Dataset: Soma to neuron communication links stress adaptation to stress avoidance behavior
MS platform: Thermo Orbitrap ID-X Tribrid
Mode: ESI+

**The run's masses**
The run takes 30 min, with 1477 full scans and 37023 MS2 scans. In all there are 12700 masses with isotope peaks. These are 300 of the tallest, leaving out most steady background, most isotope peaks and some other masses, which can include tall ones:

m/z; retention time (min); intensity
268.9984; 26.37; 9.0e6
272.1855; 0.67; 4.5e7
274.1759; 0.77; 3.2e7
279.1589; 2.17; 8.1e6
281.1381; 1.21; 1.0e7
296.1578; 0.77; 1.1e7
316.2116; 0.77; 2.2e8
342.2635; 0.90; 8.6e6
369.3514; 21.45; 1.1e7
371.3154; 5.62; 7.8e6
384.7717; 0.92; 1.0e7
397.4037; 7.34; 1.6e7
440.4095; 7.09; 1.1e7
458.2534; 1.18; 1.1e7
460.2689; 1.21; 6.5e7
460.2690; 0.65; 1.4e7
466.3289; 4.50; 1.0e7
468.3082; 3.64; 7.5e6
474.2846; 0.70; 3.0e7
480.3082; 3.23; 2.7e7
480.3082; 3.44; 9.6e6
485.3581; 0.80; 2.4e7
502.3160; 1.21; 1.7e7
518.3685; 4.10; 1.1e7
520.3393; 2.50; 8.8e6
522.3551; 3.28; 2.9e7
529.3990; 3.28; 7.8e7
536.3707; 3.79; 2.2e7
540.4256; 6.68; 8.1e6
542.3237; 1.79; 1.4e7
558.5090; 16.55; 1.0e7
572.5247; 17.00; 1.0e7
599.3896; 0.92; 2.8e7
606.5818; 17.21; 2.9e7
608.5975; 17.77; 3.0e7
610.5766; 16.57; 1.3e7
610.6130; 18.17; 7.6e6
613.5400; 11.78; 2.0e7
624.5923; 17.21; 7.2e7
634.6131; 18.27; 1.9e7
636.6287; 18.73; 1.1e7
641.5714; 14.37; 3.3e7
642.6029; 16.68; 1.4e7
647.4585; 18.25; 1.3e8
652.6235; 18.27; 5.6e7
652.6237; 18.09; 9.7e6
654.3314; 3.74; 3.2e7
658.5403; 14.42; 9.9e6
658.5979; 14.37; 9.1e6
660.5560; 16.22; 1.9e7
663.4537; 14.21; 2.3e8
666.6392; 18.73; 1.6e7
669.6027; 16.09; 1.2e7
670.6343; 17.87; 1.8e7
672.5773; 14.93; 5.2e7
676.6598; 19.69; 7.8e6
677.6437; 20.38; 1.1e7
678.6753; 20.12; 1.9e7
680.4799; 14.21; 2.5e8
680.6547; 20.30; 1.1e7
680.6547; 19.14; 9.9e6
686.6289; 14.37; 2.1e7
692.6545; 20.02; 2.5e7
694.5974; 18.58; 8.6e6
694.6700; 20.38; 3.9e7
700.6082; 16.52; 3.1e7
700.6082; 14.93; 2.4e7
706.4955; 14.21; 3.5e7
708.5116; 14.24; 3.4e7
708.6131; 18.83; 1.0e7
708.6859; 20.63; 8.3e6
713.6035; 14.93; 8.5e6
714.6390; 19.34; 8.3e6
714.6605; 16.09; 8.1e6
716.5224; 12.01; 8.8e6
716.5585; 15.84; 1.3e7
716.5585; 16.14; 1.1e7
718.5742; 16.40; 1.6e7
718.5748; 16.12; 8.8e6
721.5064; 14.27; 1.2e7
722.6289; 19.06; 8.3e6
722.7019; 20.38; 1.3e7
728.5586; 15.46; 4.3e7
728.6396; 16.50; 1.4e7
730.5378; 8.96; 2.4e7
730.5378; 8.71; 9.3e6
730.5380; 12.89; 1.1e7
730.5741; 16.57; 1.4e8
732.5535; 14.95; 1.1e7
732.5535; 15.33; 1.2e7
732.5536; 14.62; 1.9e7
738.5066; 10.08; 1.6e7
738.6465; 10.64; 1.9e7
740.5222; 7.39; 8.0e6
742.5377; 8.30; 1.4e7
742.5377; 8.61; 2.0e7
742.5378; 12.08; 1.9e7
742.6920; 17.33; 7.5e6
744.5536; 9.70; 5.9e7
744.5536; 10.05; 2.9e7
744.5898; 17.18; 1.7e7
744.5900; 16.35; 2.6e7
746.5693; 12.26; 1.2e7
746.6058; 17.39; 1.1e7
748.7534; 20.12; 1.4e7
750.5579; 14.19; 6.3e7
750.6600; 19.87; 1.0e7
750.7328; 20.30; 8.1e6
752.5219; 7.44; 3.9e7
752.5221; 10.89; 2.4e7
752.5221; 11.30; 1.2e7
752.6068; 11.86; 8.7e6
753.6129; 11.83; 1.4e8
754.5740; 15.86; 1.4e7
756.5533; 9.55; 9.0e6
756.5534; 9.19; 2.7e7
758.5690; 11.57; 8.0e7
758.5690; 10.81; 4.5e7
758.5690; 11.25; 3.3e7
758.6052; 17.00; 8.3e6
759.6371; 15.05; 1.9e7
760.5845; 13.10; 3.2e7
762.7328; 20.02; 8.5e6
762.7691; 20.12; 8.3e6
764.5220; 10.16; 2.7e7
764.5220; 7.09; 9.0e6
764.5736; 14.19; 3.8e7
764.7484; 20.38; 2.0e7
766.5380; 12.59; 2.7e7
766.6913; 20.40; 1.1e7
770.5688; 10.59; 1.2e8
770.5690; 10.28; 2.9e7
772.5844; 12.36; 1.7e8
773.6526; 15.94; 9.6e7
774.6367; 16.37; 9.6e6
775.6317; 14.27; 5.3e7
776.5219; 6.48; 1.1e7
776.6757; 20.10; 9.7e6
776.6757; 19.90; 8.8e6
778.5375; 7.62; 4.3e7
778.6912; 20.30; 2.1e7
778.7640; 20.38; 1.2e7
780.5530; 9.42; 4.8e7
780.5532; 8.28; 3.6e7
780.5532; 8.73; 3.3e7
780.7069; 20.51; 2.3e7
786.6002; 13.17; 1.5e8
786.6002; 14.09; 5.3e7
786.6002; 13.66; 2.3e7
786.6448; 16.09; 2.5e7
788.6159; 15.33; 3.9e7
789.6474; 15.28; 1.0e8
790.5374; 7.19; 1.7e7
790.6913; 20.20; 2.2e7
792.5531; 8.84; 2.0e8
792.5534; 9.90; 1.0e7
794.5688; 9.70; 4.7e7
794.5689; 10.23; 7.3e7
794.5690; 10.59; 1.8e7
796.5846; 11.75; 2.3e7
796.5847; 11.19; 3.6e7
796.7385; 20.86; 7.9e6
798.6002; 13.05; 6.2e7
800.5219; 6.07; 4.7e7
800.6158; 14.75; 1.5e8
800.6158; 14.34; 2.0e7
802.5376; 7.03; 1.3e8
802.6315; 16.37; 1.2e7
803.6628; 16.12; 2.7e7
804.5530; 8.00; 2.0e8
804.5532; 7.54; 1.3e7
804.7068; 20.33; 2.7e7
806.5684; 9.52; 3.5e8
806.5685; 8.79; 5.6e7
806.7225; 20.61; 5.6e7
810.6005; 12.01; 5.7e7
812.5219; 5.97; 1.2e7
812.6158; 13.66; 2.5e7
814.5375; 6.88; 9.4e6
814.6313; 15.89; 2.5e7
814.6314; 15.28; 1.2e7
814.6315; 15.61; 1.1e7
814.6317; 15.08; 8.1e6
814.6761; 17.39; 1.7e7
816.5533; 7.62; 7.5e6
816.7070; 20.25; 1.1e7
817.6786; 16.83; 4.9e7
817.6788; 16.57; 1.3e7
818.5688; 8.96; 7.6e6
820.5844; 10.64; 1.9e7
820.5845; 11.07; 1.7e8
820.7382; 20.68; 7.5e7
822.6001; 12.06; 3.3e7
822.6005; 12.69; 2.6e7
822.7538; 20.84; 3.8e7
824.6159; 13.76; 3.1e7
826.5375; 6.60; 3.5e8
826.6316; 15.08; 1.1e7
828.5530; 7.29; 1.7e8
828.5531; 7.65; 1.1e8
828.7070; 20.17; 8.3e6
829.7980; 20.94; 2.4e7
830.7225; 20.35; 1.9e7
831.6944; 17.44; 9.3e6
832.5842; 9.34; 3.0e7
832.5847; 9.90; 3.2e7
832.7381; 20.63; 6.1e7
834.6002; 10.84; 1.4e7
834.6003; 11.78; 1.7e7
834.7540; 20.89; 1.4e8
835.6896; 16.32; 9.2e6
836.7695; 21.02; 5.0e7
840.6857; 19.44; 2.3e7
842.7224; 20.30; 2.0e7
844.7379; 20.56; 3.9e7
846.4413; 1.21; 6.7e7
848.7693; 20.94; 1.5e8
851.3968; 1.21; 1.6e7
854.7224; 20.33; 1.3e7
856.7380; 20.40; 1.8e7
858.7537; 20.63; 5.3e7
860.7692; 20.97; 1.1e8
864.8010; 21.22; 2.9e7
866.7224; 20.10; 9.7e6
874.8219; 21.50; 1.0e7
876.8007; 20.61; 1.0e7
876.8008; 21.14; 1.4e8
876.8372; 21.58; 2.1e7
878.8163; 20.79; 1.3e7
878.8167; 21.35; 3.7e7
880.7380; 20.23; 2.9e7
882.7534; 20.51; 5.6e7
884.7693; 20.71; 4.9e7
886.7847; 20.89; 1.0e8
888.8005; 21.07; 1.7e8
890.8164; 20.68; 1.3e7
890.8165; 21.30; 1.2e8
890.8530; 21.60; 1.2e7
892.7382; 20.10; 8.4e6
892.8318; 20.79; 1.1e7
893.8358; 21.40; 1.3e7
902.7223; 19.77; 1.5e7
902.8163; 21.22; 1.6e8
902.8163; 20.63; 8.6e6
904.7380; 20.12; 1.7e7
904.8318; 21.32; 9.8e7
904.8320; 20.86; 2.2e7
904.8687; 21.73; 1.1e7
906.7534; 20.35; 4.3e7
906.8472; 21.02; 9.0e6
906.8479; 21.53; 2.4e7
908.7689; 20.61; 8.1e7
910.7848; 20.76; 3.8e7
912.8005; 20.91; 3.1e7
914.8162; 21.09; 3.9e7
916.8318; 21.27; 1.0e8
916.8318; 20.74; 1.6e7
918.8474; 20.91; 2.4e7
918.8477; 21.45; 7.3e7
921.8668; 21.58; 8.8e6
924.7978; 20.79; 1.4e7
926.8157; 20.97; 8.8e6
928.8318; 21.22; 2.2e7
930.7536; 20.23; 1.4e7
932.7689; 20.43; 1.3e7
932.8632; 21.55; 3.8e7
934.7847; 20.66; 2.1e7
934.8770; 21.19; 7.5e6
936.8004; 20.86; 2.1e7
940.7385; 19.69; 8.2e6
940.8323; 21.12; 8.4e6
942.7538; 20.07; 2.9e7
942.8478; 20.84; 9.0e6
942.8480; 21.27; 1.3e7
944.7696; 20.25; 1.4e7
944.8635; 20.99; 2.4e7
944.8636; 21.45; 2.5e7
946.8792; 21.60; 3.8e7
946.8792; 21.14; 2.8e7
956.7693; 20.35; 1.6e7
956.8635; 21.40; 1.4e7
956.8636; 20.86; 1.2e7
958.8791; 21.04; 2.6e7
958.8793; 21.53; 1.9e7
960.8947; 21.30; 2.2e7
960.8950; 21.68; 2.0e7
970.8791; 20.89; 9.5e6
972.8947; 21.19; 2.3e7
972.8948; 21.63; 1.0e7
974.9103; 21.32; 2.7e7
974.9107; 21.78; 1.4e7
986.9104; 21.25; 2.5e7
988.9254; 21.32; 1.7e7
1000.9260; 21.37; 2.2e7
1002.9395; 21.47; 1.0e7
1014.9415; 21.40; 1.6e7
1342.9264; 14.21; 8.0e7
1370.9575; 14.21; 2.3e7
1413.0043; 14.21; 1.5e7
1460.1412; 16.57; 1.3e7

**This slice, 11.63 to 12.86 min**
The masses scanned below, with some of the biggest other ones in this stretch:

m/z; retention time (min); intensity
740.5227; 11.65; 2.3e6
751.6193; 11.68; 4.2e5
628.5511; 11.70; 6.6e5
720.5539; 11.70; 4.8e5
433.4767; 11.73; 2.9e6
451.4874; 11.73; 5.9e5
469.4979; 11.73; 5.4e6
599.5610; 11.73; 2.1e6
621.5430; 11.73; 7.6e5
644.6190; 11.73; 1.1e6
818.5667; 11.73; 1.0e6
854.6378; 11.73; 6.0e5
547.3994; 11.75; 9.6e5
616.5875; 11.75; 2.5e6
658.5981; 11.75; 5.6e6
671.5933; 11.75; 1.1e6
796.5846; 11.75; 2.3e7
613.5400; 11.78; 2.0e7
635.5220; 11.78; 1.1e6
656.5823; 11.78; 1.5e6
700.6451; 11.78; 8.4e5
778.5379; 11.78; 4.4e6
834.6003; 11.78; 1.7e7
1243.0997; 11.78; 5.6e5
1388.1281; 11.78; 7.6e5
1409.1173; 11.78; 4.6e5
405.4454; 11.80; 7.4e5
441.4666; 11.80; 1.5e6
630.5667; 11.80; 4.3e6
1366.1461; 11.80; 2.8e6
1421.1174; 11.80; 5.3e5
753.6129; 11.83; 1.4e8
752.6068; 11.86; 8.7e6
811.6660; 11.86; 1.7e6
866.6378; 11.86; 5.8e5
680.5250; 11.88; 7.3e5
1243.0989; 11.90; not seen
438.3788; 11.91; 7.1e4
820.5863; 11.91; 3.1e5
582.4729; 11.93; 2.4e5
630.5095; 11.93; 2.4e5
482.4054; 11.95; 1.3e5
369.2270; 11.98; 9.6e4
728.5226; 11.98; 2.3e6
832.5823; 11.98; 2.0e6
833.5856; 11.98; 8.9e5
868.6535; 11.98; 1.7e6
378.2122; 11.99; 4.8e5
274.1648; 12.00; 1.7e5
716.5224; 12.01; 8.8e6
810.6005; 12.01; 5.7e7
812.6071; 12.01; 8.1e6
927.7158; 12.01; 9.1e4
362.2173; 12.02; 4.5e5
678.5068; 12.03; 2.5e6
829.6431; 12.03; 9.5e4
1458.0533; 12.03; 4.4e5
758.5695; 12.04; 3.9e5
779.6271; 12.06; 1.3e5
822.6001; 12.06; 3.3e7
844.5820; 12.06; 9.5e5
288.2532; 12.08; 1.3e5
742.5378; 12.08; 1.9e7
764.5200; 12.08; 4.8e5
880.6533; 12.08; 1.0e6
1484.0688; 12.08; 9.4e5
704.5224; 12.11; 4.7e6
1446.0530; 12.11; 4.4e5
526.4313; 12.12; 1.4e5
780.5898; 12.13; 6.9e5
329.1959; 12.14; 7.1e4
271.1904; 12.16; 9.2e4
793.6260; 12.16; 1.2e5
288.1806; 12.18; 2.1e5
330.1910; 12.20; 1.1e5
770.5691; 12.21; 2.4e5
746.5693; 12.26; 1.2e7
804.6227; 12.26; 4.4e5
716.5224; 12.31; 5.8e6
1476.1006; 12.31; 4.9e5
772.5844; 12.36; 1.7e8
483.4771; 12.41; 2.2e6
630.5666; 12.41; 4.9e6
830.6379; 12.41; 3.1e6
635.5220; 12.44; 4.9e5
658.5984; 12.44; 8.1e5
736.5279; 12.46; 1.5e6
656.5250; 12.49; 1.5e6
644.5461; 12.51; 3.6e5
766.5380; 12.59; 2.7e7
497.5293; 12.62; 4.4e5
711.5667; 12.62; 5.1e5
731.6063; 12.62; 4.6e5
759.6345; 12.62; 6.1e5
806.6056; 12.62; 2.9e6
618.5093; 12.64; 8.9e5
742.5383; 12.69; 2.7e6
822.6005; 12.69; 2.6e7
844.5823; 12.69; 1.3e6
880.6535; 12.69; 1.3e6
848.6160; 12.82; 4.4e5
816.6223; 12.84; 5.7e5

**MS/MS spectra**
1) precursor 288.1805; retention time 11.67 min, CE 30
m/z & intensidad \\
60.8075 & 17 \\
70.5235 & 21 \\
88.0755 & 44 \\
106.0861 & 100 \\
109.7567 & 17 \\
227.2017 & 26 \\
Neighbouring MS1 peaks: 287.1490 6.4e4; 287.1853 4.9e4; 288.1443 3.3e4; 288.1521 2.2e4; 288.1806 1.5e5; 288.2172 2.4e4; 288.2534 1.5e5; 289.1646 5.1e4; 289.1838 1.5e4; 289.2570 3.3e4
Composition C14H26NO5+; not identified further. A better scan would help confirm this. The spectrum may be mixed.
Peaks:
  106.0861 C4H12NO2+ (C10H14O3 lost)
  88.0755 C4H10NO+

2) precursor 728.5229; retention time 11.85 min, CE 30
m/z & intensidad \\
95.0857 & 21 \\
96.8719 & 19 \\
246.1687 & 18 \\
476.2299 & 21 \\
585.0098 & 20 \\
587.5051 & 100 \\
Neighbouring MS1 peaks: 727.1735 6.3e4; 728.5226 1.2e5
phosphatidylethanolamine; PE 35:3; C40H74NO8P; [M+H]+.
Peaks:
  246.1687 C12H24NO4+
  95.0857 C7H11+

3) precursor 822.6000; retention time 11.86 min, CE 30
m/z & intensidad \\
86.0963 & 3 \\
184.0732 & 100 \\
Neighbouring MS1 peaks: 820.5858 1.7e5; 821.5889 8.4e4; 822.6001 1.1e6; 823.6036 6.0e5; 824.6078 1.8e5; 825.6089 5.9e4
Tentative composition C47H85NO8P+.
Peaks:
  184.0732 C5H15NO4P+

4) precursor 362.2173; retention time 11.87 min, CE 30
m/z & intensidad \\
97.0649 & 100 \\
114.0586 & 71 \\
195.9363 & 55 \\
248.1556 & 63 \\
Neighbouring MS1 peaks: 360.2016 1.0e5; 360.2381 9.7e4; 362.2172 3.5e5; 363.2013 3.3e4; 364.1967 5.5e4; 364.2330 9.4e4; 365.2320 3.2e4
Tentative composition C17H32NO7+. A better scan would help confirm this. Some main peaks are unassigned, so the spectrum may be mixed.

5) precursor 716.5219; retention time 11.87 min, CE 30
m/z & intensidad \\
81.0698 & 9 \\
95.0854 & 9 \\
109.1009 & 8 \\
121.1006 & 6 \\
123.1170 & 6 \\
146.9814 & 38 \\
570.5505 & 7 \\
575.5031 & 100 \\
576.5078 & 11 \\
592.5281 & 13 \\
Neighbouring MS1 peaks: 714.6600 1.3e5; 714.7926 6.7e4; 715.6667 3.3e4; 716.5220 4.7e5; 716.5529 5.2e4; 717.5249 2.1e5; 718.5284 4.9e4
Lipid PE 34:2 (C39H74NO8P, [M+H]+); chains and positions are not fixed.
Peaks:
  592.5281 C37H70NO4+ (C2H5O4P lost)
  575.5031 C37H67O4+ (C2H8NO4P lost)
  123.1170 C9H15+
  121.1006 C9H13+
  109.1009 C8H13+
  95.0854 C7H11+
  81.0698 C6H9+

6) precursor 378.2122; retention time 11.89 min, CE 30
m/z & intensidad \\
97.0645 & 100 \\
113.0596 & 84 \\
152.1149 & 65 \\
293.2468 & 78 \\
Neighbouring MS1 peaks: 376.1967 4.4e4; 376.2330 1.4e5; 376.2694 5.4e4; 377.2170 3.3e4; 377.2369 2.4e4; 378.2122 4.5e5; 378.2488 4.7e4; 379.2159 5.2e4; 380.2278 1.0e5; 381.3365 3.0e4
Tentative composition C17H32NO8+. A better scan would help confirm this.
Peaks:
  113.0596 C6H9O2+
  97.0645 C6H9O+

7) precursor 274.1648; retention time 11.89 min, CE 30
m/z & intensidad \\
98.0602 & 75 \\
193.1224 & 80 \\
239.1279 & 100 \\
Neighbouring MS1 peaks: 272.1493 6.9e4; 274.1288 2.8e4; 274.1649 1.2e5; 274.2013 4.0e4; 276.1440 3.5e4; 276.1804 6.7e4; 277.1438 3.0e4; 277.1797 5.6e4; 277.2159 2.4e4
Composition C13H24NO5+; not identified further.
Peaks:
  239.1279 C13H19O4+ (H2O + NH3 lost)
  193.1224 C12H17O2+
  98.0602 C5H8NO+ (C8H16O4 lost)

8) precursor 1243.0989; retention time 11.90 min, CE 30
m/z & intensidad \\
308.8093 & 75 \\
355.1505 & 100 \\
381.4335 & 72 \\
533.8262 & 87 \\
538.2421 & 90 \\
Tentative composition C74H148NO12+. Another ion of the same compound would help confirm this. Some main peaks are unassigned, so the spectrum may be mixed.

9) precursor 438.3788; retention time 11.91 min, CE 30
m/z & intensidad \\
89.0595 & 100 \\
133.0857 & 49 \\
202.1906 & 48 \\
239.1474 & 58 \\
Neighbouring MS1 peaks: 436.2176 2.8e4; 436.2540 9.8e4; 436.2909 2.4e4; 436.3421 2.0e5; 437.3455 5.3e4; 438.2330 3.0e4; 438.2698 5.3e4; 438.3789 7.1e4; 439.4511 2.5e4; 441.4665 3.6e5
Tentative composition C23H52NO6+. Class: Organooxygen compounds. The spectrum may be mixed.
Structure candidates for C23H48O6 [M+NH4]+, most likely first:
  10% 2-[2-[2-[2-(2-tridecoxyethoxy)ethoxy]ethoxy]ethoxy]ethanol, CCCCCCCCCCCCCOCCOCCOCCOCCOCCO
  90% something else

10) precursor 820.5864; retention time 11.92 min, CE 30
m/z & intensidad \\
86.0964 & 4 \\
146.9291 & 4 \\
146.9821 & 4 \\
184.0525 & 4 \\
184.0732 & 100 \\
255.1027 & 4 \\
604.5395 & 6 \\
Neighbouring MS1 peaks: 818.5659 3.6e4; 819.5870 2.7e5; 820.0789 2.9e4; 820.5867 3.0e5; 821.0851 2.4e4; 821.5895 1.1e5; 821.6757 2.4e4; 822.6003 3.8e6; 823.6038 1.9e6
Ion C47H83NO8P+, likely [M+H]+ of C47H82NO8P; structure open. Class: Glycerophospholipids.
Peaks:
  184.0732 C5H15NO4P+

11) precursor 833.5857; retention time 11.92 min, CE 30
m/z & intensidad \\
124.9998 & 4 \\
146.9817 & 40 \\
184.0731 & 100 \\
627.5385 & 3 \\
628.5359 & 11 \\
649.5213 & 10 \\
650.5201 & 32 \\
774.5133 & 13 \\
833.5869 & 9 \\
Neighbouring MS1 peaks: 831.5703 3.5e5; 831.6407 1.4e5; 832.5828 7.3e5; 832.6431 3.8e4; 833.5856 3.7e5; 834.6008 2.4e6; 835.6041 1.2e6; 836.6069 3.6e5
Composition C46H84NNaO8P+; not identified further. Class: Glycerophospholipids. What was isolated is the M+1 isotope of that ion.

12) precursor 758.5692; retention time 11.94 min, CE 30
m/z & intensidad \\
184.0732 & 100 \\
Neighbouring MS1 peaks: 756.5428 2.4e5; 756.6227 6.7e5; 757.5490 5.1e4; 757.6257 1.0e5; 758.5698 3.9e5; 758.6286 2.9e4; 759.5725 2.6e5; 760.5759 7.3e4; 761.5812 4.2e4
Level 3: PC 34:2 | C42H80NO8P | [M+H]+.
Peaks:
  184.0732 C5H15NO4P+

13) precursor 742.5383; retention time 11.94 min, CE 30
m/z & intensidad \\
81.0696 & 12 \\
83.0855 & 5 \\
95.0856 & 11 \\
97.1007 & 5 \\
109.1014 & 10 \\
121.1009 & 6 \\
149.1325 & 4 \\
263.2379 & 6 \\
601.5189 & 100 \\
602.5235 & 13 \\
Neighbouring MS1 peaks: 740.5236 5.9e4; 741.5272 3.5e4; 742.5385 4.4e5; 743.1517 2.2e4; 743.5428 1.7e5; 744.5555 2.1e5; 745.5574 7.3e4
Lipid: PE 36:3 (C41H76NO8P, [M+H]+). Sum composition; the individual chains are not resolved.
Peaks:
  601.5189 C39H69O4+ (C2H8NO4P lost)
  149.1325 C11H17+
  121.1009 C9H13+
  109.1014 C8H13+
  97.1007 C7H13+
  95.0856 C7H11+
  83.0855 C6H11+
  81.0696 C6H9+

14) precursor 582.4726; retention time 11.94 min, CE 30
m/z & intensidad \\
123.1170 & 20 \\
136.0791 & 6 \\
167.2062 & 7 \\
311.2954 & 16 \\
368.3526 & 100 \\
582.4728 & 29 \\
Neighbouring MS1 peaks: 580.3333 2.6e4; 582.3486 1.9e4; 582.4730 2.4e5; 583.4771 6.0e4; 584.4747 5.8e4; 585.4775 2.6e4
Tentative composition C34H64NO6+.
Peaks:
  582.4728 C34H64NO6+ precursor
  368.3526 C23H46NO2+
  123.1170 C9H15+

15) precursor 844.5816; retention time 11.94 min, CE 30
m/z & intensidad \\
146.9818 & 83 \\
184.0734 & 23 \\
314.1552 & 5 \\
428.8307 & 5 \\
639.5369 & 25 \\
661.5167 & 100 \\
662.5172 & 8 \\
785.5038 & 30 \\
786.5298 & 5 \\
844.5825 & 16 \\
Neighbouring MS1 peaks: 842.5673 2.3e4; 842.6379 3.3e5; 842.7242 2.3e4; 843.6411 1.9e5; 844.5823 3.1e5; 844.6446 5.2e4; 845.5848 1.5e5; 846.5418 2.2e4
Ion C47H84NNaO8P+, likely [M+Na]+ of C47H84NO8P; structure open. Class: Glycerophospholipids.
Peaks:
  844.5825 C47H84NNaO8P+ precursor
  639.5369 C45H69NO+•
  146.9818 C2H5NaO4P+

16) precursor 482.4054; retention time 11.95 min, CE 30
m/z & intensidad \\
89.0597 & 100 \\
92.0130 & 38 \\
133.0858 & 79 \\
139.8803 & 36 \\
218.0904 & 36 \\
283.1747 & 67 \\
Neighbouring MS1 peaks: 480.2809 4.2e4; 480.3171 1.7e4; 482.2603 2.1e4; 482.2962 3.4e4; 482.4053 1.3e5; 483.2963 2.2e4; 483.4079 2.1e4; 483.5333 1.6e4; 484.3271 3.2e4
Composition C25H56NO7+; not identified further. Class: Organooxygen compounds.
Peaks:
  283.1747 C12H27O7+ (C13H29N lost)

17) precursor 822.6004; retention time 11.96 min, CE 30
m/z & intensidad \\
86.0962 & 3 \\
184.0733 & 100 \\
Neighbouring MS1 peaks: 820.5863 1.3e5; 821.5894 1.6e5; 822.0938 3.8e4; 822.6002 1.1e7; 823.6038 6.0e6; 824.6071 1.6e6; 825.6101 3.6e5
Appears at about the same time as scan 15, and together they fit one molecule, C47H84NO8P, as [M+Na]+ there and [M+H]+ here. That would make the ion C47H85NO8P+.
Peaks:
  184.0733 C5H15NO4P+

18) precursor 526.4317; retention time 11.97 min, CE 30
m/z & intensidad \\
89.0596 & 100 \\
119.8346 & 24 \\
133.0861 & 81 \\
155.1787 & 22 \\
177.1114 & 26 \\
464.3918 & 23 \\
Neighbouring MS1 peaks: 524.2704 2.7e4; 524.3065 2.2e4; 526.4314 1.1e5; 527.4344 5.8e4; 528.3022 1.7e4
Ion C27H60NO8+, likely [M+NH4]+ of C27H56O8; structure open. Class: Organooxygen compounds.
Peaks:
  155.1787 C11H23+
Structure candidates for C27H56O8 [M+NH4]+, most likely first:
  19% CCCCCCCCCCCCCOCCOCCOCCOCCOCCOCCOCCO
  10% CCCCCCCCCCCC(C)OCCOCCOCCOCCOCCOCCOCCO (in silico)
  71% something else

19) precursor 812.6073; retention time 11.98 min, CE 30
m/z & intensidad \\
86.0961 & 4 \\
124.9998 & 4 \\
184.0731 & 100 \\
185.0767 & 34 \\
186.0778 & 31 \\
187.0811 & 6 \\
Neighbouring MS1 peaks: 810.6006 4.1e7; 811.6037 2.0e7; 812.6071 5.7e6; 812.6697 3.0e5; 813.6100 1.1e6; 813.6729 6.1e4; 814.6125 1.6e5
Lipid PC 38:4 (C46H84NO8P, [M+H]+); chains and positions are not fixed. What was isolated is the M+2 isotope of that ion.

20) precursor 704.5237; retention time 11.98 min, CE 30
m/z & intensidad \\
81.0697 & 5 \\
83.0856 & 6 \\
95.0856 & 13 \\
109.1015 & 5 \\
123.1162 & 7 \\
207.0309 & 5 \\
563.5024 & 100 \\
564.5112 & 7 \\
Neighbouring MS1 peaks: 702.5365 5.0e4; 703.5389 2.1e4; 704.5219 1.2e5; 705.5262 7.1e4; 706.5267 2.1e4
[M+H]+ of PE 33:1, C38H74NO8P (rule-based lipid annotation).
Peaks:
  564.5112 C32H71NO4P+ (C6H4O4 lost)
  563.5024 C36H67O4+ (C2H8NO4P lost)
  123.1162 C9H15+
  109.1015 C8H13+
  95.0856 C7H11+
  83.0856 C6H11+
  81.0697 C6H9+

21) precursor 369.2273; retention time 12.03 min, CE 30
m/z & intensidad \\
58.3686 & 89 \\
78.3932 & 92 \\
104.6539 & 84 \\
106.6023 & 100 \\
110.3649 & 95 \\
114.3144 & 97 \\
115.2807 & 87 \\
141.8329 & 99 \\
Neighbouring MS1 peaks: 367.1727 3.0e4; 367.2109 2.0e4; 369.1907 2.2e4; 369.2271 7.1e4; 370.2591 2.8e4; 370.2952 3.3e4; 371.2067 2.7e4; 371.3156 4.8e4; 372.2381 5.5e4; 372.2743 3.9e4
Tentative composition C20H33O6+. Another ion of the same compound would help confirm this. Some main peaks are unassigned, so the spectrum may be mixed.

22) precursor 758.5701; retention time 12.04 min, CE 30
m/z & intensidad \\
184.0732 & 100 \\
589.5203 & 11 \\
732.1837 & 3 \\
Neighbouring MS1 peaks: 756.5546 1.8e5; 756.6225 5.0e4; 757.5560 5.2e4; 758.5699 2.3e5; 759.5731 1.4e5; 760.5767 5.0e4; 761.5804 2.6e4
Fragments are those of a phosphatidylcholine. Mass fits PC 34:2, C42H80NO8P, as [M+H]+.
Peaks:
  589.5203 C41H67NO+•
  184.0732 C5H15NO4P+

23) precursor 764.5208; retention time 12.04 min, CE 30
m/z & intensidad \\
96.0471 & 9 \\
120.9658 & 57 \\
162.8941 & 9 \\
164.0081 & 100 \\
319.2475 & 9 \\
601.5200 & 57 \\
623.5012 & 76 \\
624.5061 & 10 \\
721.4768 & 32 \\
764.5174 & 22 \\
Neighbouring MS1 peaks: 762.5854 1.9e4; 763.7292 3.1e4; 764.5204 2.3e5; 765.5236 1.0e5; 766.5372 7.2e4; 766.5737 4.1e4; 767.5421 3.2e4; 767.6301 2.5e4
Ion C41H76NNaO8P+, likely [M+Na]+ of C41H76NO8P; structure open. Class: Glycerophospholipids.
Peaks:
  764.5174 C41H76NNaO8P+ precursor
  721.4768 C39H71NaO8P+ (C2H5N lost)
  319.2475 C17H35O5+
  164.0081 C2H8NNaO4P+

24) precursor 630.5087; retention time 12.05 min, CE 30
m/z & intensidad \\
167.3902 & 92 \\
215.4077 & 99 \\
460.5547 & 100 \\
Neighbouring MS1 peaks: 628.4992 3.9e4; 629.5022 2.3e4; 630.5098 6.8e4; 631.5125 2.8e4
Tentative composition C39H68NO5+. A better scan would help confirm this. Some main peaks are unassigned, so the spectrum may be mixed.

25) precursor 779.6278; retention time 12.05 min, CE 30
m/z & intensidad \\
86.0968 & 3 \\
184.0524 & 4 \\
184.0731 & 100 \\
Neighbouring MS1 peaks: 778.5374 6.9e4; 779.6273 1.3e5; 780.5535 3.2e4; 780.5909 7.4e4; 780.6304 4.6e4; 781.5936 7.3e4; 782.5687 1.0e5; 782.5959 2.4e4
Tentative composition C42H88N2O8P+.
Peaks:
  184.0731 C5H15NO4P+

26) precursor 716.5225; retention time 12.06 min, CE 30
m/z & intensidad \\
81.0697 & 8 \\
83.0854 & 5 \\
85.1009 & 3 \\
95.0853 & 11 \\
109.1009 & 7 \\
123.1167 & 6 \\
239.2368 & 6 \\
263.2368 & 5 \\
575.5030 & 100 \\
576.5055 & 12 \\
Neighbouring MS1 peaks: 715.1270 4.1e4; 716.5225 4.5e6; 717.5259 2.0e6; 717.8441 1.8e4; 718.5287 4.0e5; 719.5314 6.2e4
[M+H]+ of PE 34:2, C39H74NO8P (rule-based lipid annotation).
Peaks:
  575.5030 C37H67O4+ (C2H8NO4P lost)
  263.2368 C18H31O+
  239.2368 C16H31O+
  123.1167 C9H15+
  109.1009 C8H13+
  95.0853 C7H11+
  83.0854 C6H11+
  81.0697 C6H9+

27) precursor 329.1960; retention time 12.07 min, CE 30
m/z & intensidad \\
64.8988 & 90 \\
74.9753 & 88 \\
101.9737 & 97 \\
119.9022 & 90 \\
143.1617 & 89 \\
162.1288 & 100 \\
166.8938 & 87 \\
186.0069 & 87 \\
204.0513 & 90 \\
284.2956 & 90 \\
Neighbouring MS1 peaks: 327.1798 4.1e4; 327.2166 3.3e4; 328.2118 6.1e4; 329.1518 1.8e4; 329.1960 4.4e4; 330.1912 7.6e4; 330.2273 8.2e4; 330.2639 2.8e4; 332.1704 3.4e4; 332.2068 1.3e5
Tentative composition C17H29O6+. Another ion of the same compound would help confirm this. Some main peaks are unassigned, so the spectrum may be mixed.

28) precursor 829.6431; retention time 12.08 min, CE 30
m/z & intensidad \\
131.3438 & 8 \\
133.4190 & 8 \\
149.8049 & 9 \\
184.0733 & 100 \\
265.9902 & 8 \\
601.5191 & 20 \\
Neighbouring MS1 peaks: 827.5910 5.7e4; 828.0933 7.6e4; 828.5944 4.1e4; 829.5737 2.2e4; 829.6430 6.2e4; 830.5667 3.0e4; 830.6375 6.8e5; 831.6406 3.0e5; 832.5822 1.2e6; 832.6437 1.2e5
Likely the lipid PC 38:3 (C46H86NO8P, [M+NH4]+).
Peaks:
  601.5191 C39H69O4+
  184.0733 C5H15NO4P+

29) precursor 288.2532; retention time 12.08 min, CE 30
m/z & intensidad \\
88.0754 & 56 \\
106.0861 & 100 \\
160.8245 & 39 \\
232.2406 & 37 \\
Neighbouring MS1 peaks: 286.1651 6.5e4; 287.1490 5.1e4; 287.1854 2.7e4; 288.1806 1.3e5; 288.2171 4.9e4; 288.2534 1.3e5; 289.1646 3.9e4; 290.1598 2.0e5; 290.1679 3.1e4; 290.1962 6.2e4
Ion C16H34NO3+, likely [M+H]+ of C16H33NO3; structure open.
Peaks:
  106.0861 C4H12NO2+ (C12H22O lost)
  88.0754 C4H10NO+
Structure candidates for C16H33NO3 [M+H]+, most likely first:
  32% Lauryl diethanolamide, CCCCCCCCCCCC(=O)N(CCO)CCO
  68% something else

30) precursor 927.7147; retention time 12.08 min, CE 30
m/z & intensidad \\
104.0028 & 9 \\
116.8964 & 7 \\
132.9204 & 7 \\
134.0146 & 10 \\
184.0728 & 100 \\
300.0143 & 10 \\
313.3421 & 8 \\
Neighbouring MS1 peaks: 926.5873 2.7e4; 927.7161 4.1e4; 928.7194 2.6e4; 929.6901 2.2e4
A weak lead: PC 44:4;O, C52H96NO9P, [M+NH4]+.
Peaks:
  184.0728 C5H15NO4P+

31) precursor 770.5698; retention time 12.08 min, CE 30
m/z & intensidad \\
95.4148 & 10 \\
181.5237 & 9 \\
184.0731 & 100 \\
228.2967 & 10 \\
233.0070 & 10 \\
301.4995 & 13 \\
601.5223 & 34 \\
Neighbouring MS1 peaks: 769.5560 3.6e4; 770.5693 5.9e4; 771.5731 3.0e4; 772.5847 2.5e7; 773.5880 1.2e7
Tentative composition C43H81NO8P+.
Peaks:
  601.5223 C42H67NO+•
  184.0731 C5H15NO4P+

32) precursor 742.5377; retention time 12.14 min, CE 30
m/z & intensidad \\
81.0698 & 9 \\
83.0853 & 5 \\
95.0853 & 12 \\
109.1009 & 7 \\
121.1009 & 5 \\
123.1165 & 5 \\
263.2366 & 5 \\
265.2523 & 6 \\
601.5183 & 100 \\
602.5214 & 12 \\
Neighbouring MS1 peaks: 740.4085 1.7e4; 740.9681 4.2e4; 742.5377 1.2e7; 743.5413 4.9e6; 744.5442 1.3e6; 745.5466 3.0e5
Lipid: PE 36:3 (C41H76NO8P, [M+H]+). Only the total of carbons and double bonds is known.
Peaks:
  601.5183 C39H69O4+ (C2H8NO4P lost)
  265.2523 C18H33O+
  263.2366 C18H31O+
  123.1165 C9H15+
  121.1009 C9H13+
  109.1009 C8H13+
  95.0853 C7H11+
  83.0853 C6H11+
  81.0698 C6H9+

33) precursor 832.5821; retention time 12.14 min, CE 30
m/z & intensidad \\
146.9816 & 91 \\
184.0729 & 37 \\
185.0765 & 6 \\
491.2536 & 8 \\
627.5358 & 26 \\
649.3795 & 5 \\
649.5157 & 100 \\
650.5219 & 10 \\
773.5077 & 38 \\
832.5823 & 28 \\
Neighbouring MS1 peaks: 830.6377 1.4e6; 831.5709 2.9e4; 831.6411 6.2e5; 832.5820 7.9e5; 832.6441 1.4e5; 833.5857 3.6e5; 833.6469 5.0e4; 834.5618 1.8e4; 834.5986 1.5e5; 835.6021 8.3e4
Ion C46H84NNaO8P+, likely [M+Na]+ of C46H84NO8P; structure open. Class: Glycerophospholipids.
Peaks:
  832.5823 C46H84NNaO8P+ precursor
  773.5077 C43H75NaO8P+ (C3H9N lost)
  627.5358 C44H69NO+•
  491.2536 C25H41NaO6P+
  146.9816 C2H5NaO4P+

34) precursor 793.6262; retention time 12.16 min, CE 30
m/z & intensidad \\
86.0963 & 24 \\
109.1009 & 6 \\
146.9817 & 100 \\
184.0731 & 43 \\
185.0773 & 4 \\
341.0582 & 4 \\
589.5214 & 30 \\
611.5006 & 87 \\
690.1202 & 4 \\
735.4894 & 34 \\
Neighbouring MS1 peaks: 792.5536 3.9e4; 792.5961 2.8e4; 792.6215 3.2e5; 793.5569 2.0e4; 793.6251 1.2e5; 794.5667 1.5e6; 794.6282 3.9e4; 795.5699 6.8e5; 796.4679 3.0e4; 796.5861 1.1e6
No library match. Formula: undetermined. Fragments with one fitting formula: 109.1009 C8H13+, 86.0963 C5H12N+.

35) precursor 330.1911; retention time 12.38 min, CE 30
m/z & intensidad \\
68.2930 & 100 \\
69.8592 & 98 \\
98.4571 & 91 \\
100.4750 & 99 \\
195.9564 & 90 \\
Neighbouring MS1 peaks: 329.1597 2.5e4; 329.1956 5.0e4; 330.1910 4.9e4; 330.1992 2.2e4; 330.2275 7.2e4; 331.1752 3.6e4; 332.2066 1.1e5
Tentative composition C16H28NO6+. A better scan would help confirm this. Some main peaks are unassigned, so the spectrum may be mixed. The spectrum may be mixed.

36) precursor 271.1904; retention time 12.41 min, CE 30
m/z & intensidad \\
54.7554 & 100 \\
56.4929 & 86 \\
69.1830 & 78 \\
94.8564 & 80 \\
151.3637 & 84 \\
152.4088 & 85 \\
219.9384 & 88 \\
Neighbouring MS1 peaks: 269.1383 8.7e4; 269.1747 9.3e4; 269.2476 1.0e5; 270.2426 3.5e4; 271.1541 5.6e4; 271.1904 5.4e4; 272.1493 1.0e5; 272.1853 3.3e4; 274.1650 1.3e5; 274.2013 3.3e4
Tentative composition C15H27O4+. Another ion of the same compound would help confirm this. Some main peaks are unassigned, so the spectrum may be mixed. The spectrum may be mixed.

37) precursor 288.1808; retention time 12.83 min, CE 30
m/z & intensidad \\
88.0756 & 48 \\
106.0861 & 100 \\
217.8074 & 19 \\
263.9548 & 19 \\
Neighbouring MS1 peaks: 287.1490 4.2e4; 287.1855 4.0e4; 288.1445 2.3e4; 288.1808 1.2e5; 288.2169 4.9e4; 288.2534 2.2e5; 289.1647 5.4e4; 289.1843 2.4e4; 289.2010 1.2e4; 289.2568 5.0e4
Composition C14H26NO5+; not identified further. A better scan would help confirm this. The spectrum may be mixed.
Peaks:
  106.0861 C4H12NO2+ (C10H14O3 lost)
  88.0756 C4H10NO+

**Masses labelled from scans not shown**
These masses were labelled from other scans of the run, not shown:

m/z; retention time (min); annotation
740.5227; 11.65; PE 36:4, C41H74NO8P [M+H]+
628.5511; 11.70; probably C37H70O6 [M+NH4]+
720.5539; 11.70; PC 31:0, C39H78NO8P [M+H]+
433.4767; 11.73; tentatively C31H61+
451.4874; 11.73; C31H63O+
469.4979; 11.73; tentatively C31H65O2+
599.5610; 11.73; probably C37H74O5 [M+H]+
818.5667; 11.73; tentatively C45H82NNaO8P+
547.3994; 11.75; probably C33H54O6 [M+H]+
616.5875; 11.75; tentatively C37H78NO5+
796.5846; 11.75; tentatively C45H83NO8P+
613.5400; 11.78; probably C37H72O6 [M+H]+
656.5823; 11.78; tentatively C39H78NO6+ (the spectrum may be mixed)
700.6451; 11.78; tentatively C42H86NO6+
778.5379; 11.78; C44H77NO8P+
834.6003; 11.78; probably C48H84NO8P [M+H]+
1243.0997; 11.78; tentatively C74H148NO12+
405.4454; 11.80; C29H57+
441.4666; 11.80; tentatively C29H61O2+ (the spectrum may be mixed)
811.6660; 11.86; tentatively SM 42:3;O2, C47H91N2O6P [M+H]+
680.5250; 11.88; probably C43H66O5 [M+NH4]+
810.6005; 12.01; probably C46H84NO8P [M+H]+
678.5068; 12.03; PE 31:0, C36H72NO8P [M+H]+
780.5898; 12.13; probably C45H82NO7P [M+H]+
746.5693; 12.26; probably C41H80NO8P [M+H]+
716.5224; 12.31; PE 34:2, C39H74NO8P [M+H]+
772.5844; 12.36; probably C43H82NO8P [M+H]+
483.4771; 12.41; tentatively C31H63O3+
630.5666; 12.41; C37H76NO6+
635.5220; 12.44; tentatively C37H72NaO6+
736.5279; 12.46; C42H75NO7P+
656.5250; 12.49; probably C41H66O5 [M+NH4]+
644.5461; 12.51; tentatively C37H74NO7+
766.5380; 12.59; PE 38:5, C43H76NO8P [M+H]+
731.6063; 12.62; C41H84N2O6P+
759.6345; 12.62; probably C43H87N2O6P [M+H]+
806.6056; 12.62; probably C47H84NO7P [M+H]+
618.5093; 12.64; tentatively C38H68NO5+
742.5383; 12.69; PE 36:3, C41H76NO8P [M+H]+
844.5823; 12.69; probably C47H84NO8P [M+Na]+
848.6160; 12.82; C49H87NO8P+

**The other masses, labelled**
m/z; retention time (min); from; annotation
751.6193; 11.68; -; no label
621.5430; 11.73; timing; probably [M+Na]+ of the molecule that gives 599.5610 (C37H74O5)
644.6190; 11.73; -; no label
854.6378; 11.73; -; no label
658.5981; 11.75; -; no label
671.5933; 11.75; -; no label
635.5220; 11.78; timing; probably [M+Na]+ of the molecule that gives 613.5400 (C37H72O6)
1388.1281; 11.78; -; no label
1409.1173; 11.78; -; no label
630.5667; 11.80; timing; probably [M+NH4]+ of the molecule that gives 613.5400 (C37H72O6)
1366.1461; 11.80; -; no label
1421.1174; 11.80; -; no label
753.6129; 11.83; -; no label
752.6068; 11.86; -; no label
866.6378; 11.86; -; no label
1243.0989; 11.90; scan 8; tentatively C74H148NO12+ (the spectrum may be mixed) (not in the survey scan, so doubtful)
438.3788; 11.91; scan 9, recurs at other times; tentatively C23H52NO6+ (the spectrum may be mixed) (perhaps background, or a peak's tail)
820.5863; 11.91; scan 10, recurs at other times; probably C47H82NO8P [M+H]+ (perhaps background, or a peak's tail)
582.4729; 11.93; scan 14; tentatively C34H64NO6+
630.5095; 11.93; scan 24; tentatively C39H68NO5+ (the spectrum may be mixed)
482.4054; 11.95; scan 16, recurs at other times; C25H56NO7+ (perhaps background, or a peak's tail)
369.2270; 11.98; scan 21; tentatively C20H33O6+ (the spectrum may be mixed)
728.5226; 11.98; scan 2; PE 35:3, C40H74NO8P [M+H]+
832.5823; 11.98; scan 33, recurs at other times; probably C46H84NO8P [M+Na]+ (perhaps background, or a peak's tail)
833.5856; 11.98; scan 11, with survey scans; probably an isotope peak of 832.5823
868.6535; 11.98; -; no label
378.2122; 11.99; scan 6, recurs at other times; tentatively C17H32NO8+ (perhaps background, or a peak's tail)
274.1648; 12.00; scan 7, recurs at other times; C13H24NO5+ (perhaps background, or a peak's tail)
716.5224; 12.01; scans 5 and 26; PE 34:2, C39H74NO8P [M+H]+
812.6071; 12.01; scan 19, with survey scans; probably an isotope peak of 810.6005
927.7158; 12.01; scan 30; tentatively PC 44:4;O, C52H96NO9P [M+NH4]+
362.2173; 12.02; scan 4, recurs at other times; tentatively C17H32NO7+ (the spectrum may be mixed) (perhaps background, or a peak's tail)
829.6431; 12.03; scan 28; likely PC 38:3, C46H86NO8P [M+NH4]+
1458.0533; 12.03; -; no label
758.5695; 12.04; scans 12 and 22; PC 34:2, C42H80NO8P [M+H]+
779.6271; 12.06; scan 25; tentatively C42H88N2O8P+
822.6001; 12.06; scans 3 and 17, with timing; probably [M+H]+ of the molecule that gives 844.5820 (C47H84NO8P)
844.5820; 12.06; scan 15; probably C47H84NO8P [M+Na]+
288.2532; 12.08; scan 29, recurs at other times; probably C16H33NO3 [M+H]+ (perhaps background, or a peak's tail)
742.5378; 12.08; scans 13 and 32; PE 36:3, C41H76NO8P [M+H]+
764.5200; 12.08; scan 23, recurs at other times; probably C41H76NO8P [M+Na]+ (perhaps background, or a peak's tail)
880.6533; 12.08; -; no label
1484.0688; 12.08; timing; probably [2M+H]+ of the molecule that gives 742.5378 (PE 36:3)
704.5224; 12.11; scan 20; PE 33:1, C38H74NO8P [M+H]+
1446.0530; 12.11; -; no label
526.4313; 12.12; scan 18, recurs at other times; probably C27H56O8 [M+NH4]+ (perhaps background, or a peak's tail)
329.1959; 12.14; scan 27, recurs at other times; tentatively C17H29O6+ (the spectrum may be mixed) (perhaps background, or a peak's tail)
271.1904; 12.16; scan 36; tentatively C15H27O4+ (the spectrum may be mixed)
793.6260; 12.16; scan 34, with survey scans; probably an isotope peak of 792.6219
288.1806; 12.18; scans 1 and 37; probably C14H26NO5+ (the spectrum may be mixed)
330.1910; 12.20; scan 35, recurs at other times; tentatively C16H28NO6+ (the spectrum may be mixed) (perhaps background, or a peak's tail)
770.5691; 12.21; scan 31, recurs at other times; tentatively C43H81NO8P+ (perhaps background, or a peak's tail)
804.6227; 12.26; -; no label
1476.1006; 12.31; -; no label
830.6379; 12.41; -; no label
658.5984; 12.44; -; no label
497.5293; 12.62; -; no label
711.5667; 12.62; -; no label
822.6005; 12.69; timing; probably [M+H]+ of the molecule that gives 844.5823 (C47H84NO8P)
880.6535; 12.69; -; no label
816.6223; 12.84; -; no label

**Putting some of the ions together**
- At 11.73 min, 2 masses probably come from one molecule, C37H74O5: 599.5610 [M+H]+ and 621.5430 [M+Na]+.
- At 11.78 min, 3 masses probably come from one molecule, C37H72O6: 613.5400 [M+H]+, 635.5220 [M+Na]+ and 630.5667 [M+NH4]+.
- At 12.06 min, 2 masses probably come from one molecule, C47H84NO8P: 844.5820 [M+Na]+ and 822.6001 [M+H]+.
- At 12.08 min, 2 masses probably come from one molecule, PE 36:3 (C41H76NO8P): 742.5378 [M+H]+ and 1484.0688 [2M+H]+.
- At 12.69 min, 2 masses probably come from one molecule, C47H84NO8P: 844.5823 [M+Na]+ and 822.6005 [M+H]+.